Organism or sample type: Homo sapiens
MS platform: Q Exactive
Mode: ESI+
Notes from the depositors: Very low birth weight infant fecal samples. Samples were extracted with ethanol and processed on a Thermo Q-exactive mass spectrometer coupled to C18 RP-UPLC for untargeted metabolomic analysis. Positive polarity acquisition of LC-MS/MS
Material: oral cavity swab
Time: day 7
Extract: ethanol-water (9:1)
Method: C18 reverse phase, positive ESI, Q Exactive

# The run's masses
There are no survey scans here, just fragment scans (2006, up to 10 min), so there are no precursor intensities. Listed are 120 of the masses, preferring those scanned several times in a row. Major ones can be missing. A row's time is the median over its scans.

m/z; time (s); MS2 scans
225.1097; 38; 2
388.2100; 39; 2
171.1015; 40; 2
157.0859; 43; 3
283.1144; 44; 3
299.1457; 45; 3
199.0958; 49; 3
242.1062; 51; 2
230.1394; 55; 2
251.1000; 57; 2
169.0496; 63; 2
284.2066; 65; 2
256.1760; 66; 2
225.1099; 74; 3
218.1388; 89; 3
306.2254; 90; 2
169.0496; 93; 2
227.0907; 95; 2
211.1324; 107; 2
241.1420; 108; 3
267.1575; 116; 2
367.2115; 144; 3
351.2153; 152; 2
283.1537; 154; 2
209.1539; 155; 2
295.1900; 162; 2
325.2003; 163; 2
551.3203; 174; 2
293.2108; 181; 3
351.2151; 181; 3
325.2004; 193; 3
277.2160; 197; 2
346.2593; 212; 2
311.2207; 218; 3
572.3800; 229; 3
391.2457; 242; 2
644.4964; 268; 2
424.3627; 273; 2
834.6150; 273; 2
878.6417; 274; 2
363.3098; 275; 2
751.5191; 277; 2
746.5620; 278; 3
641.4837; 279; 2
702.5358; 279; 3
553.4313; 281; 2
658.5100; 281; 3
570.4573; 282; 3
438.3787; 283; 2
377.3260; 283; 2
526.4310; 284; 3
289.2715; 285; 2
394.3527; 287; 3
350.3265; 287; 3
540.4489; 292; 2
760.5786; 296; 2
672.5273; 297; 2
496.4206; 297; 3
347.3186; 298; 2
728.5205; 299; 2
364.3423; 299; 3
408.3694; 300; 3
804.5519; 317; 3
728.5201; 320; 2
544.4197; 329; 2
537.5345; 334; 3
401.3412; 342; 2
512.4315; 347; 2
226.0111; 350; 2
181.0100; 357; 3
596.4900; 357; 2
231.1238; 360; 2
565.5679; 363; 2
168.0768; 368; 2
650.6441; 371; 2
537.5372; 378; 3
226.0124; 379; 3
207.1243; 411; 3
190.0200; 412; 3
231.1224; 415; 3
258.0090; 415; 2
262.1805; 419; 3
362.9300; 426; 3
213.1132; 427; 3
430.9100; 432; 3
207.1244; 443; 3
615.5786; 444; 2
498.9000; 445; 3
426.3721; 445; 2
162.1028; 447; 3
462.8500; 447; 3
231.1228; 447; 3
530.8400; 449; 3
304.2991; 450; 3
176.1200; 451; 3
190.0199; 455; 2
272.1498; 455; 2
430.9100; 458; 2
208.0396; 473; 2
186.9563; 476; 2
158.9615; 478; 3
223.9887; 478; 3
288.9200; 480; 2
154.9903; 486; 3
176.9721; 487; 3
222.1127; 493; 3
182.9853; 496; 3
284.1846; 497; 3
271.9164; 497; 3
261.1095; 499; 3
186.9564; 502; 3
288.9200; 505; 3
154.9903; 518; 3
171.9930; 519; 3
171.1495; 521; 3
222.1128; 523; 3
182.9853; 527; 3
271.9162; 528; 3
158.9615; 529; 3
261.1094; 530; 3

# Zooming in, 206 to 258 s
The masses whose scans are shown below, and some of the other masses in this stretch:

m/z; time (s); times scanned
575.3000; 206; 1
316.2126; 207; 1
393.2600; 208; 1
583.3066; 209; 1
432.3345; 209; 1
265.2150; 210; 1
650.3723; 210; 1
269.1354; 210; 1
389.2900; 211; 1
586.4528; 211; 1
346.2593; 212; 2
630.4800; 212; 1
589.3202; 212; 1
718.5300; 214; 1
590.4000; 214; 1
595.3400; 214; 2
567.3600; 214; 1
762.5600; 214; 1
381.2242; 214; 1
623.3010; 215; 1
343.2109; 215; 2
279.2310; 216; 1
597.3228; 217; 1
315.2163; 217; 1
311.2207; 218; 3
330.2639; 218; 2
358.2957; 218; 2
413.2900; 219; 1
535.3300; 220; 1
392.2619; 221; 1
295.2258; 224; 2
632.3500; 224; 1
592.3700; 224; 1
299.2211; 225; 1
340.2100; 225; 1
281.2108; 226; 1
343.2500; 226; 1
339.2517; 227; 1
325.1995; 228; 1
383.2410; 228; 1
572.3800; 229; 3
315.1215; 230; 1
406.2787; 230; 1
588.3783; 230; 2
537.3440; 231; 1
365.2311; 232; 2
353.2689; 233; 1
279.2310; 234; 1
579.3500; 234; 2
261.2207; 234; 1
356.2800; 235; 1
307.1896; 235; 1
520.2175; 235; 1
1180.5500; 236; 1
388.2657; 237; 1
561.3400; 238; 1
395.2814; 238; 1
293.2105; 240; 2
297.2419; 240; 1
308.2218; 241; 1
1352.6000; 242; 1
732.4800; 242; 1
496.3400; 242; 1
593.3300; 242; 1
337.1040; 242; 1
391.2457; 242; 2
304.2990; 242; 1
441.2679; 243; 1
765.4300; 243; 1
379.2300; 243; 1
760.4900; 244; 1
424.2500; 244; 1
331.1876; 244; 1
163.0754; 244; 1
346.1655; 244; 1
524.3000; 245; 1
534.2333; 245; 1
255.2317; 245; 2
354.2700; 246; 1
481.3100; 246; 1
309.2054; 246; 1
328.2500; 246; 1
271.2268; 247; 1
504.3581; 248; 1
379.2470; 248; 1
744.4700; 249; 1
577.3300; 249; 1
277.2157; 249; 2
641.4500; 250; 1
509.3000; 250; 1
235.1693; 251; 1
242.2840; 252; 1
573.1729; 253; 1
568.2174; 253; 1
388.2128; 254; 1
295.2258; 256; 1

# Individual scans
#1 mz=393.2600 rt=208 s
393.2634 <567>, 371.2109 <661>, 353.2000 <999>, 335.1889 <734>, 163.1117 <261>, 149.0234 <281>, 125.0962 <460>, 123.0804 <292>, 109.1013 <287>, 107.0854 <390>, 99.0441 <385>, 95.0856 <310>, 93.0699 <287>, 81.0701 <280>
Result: Best ion formula, uncertain: C21H38NaO5+. This ion alone may not settle the call. (p = 0.72)

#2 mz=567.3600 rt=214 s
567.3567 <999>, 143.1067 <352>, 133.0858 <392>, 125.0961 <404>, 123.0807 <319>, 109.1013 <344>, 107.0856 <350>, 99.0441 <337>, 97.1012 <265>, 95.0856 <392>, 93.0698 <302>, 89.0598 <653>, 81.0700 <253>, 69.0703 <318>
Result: By mass alone: 109.1013 C8H13+, 107.0856 C8H11+, 95.0856 C7H11+, 89.0598 C4H9O2+, 69.0703 C5H9+. Commonly read as 89.0598 (polyethylene glycol unit), though other structures fit.

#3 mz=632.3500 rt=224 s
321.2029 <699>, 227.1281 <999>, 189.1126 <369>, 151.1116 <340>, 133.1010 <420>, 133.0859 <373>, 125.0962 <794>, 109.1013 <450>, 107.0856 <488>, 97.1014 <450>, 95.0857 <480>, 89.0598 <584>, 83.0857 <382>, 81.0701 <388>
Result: By mass alone: 109.1013 C8H13+, 107.0856 C8H11+, 97.1014 C7H13+, 95.0857 C7H11+, 89.0598 C4H9O2+. Commonly read as 89.0598 (polyethylene glycol unit), though other structures fit.

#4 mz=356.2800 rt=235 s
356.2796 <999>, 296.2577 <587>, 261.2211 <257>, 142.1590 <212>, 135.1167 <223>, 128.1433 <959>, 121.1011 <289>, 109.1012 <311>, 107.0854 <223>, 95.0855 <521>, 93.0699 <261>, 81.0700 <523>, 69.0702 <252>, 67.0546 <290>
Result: Assigned ions: 296.2577 C18H34NO2+, 128.1433 C8H18N+. Best ion formula, uncertain: C20H38NO4+. (p = 0.80)

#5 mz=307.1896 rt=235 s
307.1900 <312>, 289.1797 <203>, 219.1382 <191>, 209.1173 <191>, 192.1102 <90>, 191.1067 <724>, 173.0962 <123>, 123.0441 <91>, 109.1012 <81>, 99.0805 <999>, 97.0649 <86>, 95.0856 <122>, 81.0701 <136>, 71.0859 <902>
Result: Fragment formulas: 289.1797 C18H25O3+, 219.1382 C14H19O2+, 209.1173 C12H17O3+, 191.1067 C12H15O2+, 99.0805 C6H11O+, 71.0859 C5H11+. Composition C18H27O4+; not identified further. (p = 1.00)

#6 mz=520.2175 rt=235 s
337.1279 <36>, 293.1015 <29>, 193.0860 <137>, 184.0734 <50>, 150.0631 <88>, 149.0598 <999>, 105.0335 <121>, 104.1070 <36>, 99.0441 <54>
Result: Fragments: 193.0860 C11H13O3+, 149.0598 C9H9O2+. Ion C26H34NO10+, likely [M+NH4]+ of C26H30O10; structure open. (p = 0.97). Class: Benzene and substituted derivatives.
Candidates for C26H30O10 [M+NH4]+, with the chance of each: 0.23 O=C(CCC(=O)OCCOCCOC(=O)c1ccccc1)OCCOCCOC(=O)c1ccccc1 (in silico); 0.77 other

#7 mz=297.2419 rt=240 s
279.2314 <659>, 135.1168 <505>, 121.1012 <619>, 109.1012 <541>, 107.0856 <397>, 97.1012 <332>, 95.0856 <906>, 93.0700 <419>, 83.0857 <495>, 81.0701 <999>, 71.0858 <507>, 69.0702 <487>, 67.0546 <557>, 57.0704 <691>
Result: Peaks explained: 279.2314 C18H31O2+, 109.1012 C8H13+, 95.0856 C7H11+, 81.0701 C6H9+, 67.0546 C5H7+, 57.0704 C4H9+. Composition C18H33O3+; not identified further. (p = 1.00)

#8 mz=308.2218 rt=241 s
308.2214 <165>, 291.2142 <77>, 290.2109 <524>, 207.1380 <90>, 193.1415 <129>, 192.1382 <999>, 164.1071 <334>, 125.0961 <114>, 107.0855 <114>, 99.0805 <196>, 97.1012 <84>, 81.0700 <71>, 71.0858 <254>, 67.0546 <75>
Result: Fragment formulas: 290.2109 C18H28NO2+, 192.1382 C12H18NO+, 164.1071 C10H14NO+, 107.0855 C8H11+, 99.0805 C6H11O+, 71.0858 C5H11+. Composition C18H30NO3+; not identified further. (p = 0.99)

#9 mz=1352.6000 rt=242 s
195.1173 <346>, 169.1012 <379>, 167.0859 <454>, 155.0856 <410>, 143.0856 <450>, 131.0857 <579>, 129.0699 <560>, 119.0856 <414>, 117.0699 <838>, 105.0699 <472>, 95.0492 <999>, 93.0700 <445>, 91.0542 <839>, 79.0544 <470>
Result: By mass alone: 131.0857 C10H11+, 129.0699 C10H9+, 117.0699 C9H9+, 105.0699 C8H9+, 91.0542 C7H7+. Commonly read as 91.0542 (benzyl or tropylium), though other structures fit.

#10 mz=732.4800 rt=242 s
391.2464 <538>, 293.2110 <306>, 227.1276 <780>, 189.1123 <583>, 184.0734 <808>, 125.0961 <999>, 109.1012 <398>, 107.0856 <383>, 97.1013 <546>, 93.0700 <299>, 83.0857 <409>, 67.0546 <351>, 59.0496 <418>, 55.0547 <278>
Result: Tentative formulas, best first: C38H71NO10P+ 0.35. By mass alone: 109.1012 C8H13+, 107.0856 C8H11+, 97.1013 C7H13+, 83.0857 C6H11+, 59.0496 C3H7O+.

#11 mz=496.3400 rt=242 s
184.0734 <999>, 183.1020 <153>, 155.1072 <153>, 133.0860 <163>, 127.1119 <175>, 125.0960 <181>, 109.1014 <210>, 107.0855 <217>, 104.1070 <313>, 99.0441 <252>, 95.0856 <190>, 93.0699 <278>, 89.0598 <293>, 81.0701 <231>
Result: Fragments are those of a lysophosphatidylcholine. Mass fits LPC 16:0, C24H50NO7P, as [M+H]+.

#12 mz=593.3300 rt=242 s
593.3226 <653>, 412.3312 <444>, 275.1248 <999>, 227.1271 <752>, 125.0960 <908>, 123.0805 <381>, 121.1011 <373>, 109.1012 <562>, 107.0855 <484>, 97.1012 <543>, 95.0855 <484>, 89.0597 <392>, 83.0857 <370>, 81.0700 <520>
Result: Tentative formulas, best first: C30H50NaO10+ 0.13. By mass alone: 109.1012 C8H13+, 107.0855 C8H11+, 97.1012 C7H13+, 95.0855 C7H11+, 81.0700 C6H9+.

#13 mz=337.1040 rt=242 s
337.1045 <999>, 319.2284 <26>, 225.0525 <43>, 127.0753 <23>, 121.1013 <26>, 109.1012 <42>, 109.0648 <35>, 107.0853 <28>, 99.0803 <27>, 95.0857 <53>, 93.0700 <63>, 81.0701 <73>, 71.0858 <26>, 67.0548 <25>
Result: Ion C18H18NaO5+, likely [M+Na]+ of C18H18O5; structure open. A better scan would help confirm this. (p = 0.83)

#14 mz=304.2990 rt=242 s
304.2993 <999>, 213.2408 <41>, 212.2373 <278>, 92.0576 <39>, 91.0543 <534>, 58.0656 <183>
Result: Peaks explained: 212.2373 C14H30N+, 91.0543 C7H7+, 58.0656 C3H8N+. Tentatively Benzododecinium, CCCCCCCCCCCC[N+](C)(C)Cc1ccccc1 or a related isomer (C21H38N, [M]+). (p = 0.54) Class: Benzene and substituted derivatives.

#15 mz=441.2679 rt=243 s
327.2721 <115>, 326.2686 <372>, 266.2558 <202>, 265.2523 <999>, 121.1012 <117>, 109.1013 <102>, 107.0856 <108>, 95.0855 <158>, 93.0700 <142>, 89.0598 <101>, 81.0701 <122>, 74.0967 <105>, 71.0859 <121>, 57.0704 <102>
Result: By mass alone: 107.0856 C8H11+, 95.0855 C7H11+, 93.0700 C7H9+, 81.0701 C6H9+, 71.0859 C5H11+.

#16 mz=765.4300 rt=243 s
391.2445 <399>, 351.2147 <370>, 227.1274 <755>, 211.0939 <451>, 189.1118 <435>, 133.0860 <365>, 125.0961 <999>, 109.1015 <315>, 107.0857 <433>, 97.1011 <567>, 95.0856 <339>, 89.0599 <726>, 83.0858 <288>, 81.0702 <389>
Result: By mass alone: 107.0857 C8H11+, 97.1011 C7H13+, 95.0856 C7H11+, 89.0599 C4H9O2+, 81.0702 C6H9+. Commonly read as 89.0599 (polyethylene glycol unit), though other structures fit.

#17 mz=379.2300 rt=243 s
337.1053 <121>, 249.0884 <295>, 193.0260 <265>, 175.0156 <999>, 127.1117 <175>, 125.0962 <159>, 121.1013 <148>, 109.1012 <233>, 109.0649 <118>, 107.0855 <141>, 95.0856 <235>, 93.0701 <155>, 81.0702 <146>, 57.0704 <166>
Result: By mass alone: 109.1012 C8H13+, 95.0856 C7H11+, 93.0701 C7H9+, 81.0702 C6H9+, 57.0704 C4H9+.

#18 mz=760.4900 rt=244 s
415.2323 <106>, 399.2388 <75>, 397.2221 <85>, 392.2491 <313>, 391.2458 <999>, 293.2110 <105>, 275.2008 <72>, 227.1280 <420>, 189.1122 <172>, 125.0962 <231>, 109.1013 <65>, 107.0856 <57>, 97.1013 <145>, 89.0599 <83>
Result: By mass alone: 109.1013 C8H13+, 107.0856 C8H11+, 97.1013 C7H13+, 89.0599 C4H9O2+.

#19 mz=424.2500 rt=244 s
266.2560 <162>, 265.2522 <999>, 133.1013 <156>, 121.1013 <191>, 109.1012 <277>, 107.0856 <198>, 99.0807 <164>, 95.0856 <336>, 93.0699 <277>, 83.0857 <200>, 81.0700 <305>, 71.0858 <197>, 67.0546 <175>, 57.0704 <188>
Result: Tentative formulas, best first: C23H38NO4S+ 0.42. By mass alone: 109.1012 C8H13+, 95.0856 C7H11+, 93.0699 C7H9+, 83.0857 C6H11+, 81.0700 C6H9+.

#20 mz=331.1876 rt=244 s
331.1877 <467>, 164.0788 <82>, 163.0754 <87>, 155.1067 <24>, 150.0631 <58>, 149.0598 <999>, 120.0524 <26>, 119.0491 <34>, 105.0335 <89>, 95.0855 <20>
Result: Fragments: 163.0754 C10H11O2+, 149.0598 C9H9O2+, 105.0335 C7H5O+. Tentatively 2-(2-heptoxyethoxy)ethyl benzoate, CCCCCCCOCCOCCOC(=O)c1ccccc1 (C18H28O4, [M+Na]+). (p = 0.57).
Candidates for C18H28O4 [M+Na]+, with the chance of each: 0.57 2-(2-heptoxyethoxy)ethyl benzoate, CCCCCCCOCCOCCOC(=O)c1ccccc1; 0.43 other

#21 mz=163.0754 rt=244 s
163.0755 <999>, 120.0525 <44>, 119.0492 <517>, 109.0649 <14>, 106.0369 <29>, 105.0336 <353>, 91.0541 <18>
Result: Peaks explained: 119.0492 C8H7O+, 105.0336 C7H5O+. Composition C10H11O2+; not identified further. Possibly formed in the source. (p = 1.00)

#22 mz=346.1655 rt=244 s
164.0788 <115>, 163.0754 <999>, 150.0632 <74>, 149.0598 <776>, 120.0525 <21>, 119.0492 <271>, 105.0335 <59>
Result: Assigned product ions: 163.0754 C10H11O2+, 149.0598 C9H9O2+, 119.0492 C8H7O+, 105.0335 C7H5O+. Tentatively 2-(2-benzoyloxyethoxy)ethyl 4-methylbenzoate, Cc1ccc(C(=O)OCCOCCOC(=O)c2ccccc2)cc1 or a related isomer (C19H20O5, [M+NH4]+). (p = 0.51). Class: Benzene and substituted derivatives.
Candidates for C19H20O5 [M+NH4]+, with the chance of each: 0.39 2-(2-benzoyloxyethoxy)ethyl 4-methylbenzoate, Cc1ccc(C(=O)OCCOCCOC(=O)c2ccccc2)cc1; 0.04 Cc1cccc(C(=O)OCCOCCOC(=O)c2ccccc2)c1 (in silico); 0.57 other

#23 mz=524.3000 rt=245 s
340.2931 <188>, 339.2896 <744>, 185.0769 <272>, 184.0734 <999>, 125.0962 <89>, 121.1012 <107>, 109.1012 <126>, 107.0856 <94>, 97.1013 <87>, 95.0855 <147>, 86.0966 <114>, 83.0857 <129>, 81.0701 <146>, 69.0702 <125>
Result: Ion C24H47NO9P+, likely [M+H]+ of C24H46NO9P; structure open. (p = 0.89) Class: Glycerophospholipids.

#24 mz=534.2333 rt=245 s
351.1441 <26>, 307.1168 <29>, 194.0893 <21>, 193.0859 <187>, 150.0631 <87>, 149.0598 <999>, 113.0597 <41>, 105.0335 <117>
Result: Assigned ions: 193.0859 C11H13O3+, 149.0598 C9H9O2+, 113.0597 C6H9O2+, 105.0335 C7H5O+. Ion C27H36NO10+, likely [M+NH4]+ of C27H32O10; structure open. (p = 0.97). Class: Benzene and substituted derivatives.
Candidates for C27H32O10 [M+NH4]+, with the chance of each: 0.20 O=C(CCCC(=O)OCCOCCOC(=O)c1ccccc1)OCCOCCOC(=O)c1ccccc1 (in silico); 0.80 other

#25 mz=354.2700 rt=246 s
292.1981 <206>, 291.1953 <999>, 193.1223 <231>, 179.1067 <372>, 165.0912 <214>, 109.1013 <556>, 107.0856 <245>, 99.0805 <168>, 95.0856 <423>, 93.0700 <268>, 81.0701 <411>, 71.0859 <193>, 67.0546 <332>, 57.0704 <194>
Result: Best ion formula, uncertain: C21H37O4+. The selected precursor is its M+1 isotope peak. (p = 0.86)

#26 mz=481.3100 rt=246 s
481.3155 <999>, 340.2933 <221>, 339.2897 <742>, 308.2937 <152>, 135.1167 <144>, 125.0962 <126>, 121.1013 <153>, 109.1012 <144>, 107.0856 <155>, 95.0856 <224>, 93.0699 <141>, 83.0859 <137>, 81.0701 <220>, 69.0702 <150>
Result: Probably LPE 18:1, C23H46NO7P, as [M+H]+. The selected precursor is its M+1 isotope peak. (p = 0.76)

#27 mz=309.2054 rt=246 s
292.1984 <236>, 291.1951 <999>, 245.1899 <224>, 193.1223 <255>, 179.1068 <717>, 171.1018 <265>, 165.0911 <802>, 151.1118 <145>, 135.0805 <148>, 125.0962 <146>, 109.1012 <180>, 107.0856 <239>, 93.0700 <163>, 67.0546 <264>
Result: Comes out with scan 20, and together they fit one molecule, C18H28O4, as [M+Na]+ there and [M+H]+ here. So this ion is probably C18H29O4+.

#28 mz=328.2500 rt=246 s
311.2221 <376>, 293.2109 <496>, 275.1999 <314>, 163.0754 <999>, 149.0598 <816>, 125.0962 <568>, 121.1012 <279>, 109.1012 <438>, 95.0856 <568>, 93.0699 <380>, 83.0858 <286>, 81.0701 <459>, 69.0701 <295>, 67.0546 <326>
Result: Peaks explained: 293.2109 C18H29O3+, 163.0754 C10H11O2+, 149.0598 C9H9O2+, 125.0962 C8H13O+, 95.0856 C7H11+, 81.0701 C6H9+. Composition C18H34NO4+; not identified further. (p = 1.00)

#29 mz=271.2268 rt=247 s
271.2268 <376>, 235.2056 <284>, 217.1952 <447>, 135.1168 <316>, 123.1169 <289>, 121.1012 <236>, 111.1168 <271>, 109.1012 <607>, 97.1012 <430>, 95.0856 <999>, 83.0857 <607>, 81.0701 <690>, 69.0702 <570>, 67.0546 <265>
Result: Assigned product ions: 109.1012 C8H13+, 95.0856 C7H11+, 83.0857 C6H11+, 81.0701 C6H9+. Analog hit: FA 18:1;O2 | [M+H-H2O]+ | delta -26.0157 | -C2H2. That gives C16H31O3+. The formula is firmer than the structure.

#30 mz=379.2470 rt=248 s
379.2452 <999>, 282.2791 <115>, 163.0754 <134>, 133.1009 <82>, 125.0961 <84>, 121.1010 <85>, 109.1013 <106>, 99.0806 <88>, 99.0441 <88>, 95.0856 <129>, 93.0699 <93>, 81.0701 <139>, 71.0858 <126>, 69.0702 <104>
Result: Fragment formulas: 163.0754 C10H11O2+, 95.0856 C7H11+, 81.0701 C6H9+, 71.0858 C5H11+. Best ion formula, uncertain: C22H35O5+. (p = 0.86)

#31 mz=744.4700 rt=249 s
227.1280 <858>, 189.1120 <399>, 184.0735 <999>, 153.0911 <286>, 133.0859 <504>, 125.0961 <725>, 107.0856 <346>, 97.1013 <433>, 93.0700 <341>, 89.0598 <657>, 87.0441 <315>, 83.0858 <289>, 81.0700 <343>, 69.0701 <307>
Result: Tentative formulas, best first: C42H66NO10+ 0.09. By mass alone: 107.0856 C8H11+, 97.1013 C7H13+, 93.0700 C7H9+, 89.0598 C4H9O2+, 81.0700 C6H9+. Commonly read as 89.0598 (polyethylene glycol unit), though other structures fit.

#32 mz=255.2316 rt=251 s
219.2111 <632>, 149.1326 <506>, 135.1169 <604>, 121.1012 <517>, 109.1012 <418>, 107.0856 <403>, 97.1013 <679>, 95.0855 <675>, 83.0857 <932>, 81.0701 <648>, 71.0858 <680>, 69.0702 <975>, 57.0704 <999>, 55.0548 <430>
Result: Assigned ions: 97.1013 C7H13+, 95.0855 C7H11+, 83.0857 C6H11+, 71.0858 C5H11+, 69.0702 C5H9+, 57.0704 C4H9+. Composition C16H31O2+; not identified further. (p = 1.00) Class: Fatty Acyls.

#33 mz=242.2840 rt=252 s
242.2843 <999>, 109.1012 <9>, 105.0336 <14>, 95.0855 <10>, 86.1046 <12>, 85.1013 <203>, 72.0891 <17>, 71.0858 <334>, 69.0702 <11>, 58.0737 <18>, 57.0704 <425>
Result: Fragments: 85.1013 C6H13+, 71.0858 C5H11+, 57.0704 C4H9+. Composition C16H36N+; not identified further. (p = 1.00) Class: Organonitrogen compounds.

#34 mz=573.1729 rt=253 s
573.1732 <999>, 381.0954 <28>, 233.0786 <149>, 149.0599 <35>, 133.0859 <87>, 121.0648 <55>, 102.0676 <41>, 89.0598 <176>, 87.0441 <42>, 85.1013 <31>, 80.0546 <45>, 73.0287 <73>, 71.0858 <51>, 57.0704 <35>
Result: Ion C30H30NaO10+, likely [M+Na]+ of C30H30O10; structure open. This ion alone may not settle the call. (p = 0.92)

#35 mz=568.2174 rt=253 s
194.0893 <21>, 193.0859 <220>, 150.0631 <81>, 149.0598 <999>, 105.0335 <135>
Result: Comes out with scan 34, and the two masses fit one molecule, C30H30O10, as [M+Na]+ there and [M+NH4]+ here. That would make the ion C30H34NO10+.
Candidates for C30H30O10 [M+NH4]+, with the chance of each: 0.19 O=C(OCCOCCOC(=O)c1ccccc1C(=O)OCCOCCOC(=O)c1ccccc1)c1ccccc1 (in silico); 0.81 other

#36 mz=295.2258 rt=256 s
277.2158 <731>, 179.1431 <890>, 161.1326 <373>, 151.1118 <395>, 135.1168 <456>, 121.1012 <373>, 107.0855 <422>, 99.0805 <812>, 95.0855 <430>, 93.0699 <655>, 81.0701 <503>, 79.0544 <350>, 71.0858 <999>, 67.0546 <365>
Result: [M+H]+ of FA 18:3;O, C18H30O3; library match, given at the level the spectrum supports. (fatty acid)

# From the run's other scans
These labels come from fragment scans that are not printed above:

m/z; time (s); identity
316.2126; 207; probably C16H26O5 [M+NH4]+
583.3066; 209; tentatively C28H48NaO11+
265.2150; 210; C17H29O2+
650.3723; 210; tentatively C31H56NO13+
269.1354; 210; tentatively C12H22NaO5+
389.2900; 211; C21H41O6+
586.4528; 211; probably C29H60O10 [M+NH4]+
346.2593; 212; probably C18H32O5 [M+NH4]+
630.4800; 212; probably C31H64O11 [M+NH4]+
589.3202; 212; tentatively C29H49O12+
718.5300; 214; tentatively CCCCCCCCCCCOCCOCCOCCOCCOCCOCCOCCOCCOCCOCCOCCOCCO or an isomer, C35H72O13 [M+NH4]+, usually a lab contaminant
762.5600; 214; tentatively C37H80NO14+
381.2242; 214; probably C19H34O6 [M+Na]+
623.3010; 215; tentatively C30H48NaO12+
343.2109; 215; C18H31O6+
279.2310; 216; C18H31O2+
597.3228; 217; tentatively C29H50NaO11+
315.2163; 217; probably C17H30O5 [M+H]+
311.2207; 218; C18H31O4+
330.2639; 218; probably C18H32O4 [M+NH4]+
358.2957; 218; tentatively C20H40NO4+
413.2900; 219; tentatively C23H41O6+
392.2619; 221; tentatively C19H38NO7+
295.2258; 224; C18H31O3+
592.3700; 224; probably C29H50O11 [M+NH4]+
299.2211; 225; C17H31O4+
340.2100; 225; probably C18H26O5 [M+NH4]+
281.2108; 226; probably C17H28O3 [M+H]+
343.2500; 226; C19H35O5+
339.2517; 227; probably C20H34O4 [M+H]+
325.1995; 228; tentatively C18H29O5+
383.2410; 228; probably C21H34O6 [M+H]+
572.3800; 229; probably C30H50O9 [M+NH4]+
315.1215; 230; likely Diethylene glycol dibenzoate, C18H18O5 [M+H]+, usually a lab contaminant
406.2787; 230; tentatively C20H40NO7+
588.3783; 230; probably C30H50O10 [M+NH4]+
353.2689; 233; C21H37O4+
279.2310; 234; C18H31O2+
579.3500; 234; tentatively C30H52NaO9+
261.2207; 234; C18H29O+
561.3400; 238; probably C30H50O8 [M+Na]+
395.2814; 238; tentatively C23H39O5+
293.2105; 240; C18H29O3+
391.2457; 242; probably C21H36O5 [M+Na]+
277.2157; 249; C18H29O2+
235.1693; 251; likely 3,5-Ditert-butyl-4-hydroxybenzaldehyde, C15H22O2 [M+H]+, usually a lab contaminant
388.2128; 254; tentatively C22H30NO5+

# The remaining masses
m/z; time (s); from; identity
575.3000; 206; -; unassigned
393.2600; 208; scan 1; tentatively C21H38NaO5+
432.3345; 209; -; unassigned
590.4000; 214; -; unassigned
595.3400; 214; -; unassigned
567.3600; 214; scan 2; unassigned
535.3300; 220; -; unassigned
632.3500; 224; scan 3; unassigned
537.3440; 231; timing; probably [M+H-H2O]+ of the molecule that gives 572.3800 (C30H50O9)
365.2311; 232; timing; probably [M+H-H2O]+ of the molecule that gives 383.2410 (C21H34O6)
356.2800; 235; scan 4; tentatively C20H38NO4+
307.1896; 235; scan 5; C18H27O4+
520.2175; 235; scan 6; probably C26H30O10 [M+NH4]+
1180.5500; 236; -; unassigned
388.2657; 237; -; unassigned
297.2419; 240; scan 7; C18H33O3+
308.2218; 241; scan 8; C18H30NO3+
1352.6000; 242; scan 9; unassigned
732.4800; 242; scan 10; unassigned
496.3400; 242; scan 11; LPC 16:0, C24H50NO7P [M+H]+
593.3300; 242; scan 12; unassigned
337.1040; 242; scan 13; probably C18H18O5 [M+Na]+
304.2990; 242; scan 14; tentatively Benzododecinium or an isomer, C21H38N [M]+, usually a lab contaminant
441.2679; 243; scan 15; unassigned
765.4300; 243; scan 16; unassigned
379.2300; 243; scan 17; unassigned
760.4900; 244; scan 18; unassigned
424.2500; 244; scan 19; unassigned
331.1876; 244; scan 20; tentatively 2-(2-heptoxyethoxy)ethyl benzoate, C18H28O4 [M+Na]+, usually a lab contaminant
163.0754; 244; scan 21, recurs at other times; C10H11O2+ (perhaps background, or a peak's tail)
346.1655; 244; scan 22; tentatively 2-(2-benzoyloxyethoxy)ethyl 4-methylbenzoate or an isomer, C19H20O5 [M+NH4]+, usually a lab contaminant
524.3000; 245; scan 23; probably C24H46NO9P [M+H]+
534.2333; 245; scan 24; probably C27H32O10 [M+NH4]+
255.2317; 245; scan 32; C16H31O2+
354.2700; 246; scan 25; perhaps an isotope peak of C21H37O4+
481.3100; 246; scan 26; perhaps an isotope peak of C23H47NO7P+
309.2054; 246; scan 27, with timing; probably [M+H]+ of the molecule that gives 331.1876 (tentatively 2-(2-heptoxyethoxy)ethyl benzoate), usually a lab contaminant
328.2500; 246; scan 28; C18H34NO4+
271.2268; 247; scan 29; C16H31O3+
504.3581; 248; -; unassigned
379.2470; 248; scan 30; tentatively C22H35O5+
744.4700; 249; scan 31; unassigned
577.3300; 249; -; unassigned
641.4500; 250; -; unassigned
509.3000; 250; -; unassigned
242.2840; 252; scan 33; C16H36N+
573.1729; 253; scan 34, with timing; probably [M+Na]+ of the molecule that gives 568.2174 (C30H30O10)
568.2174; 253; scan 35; probably C30H30O10 [M+NH4]+
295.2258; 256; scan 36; putatively FA 18:3;O, C18H30O3 [M+H]+

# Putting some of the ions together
- At 228 s, 2 masses probably come from one molecule, C21H34O6: 383.2410 [M+H]+ and 365.2311 [M+H-H2O]+.
- At 229 s, 2 masses probably come from one molecule, C30H50O9: 572.3800 [M+NH4]+ and 537.3440 [M+H-H2O]+.
- At 244 s, 2 masses probably come from one molecule, tentatively 2-(2-heptoxyethoxy)ethyl benzoate (C18H28O4), usually a lab contaminant: 331.1876 [M+Na]+ and 309.2054 [M+H]+.
- At 253 s, 2 masses probably come from one molecule, C30H30O10: 568.2174 [M+NH4]+ and 573.1729 [M+Na]+.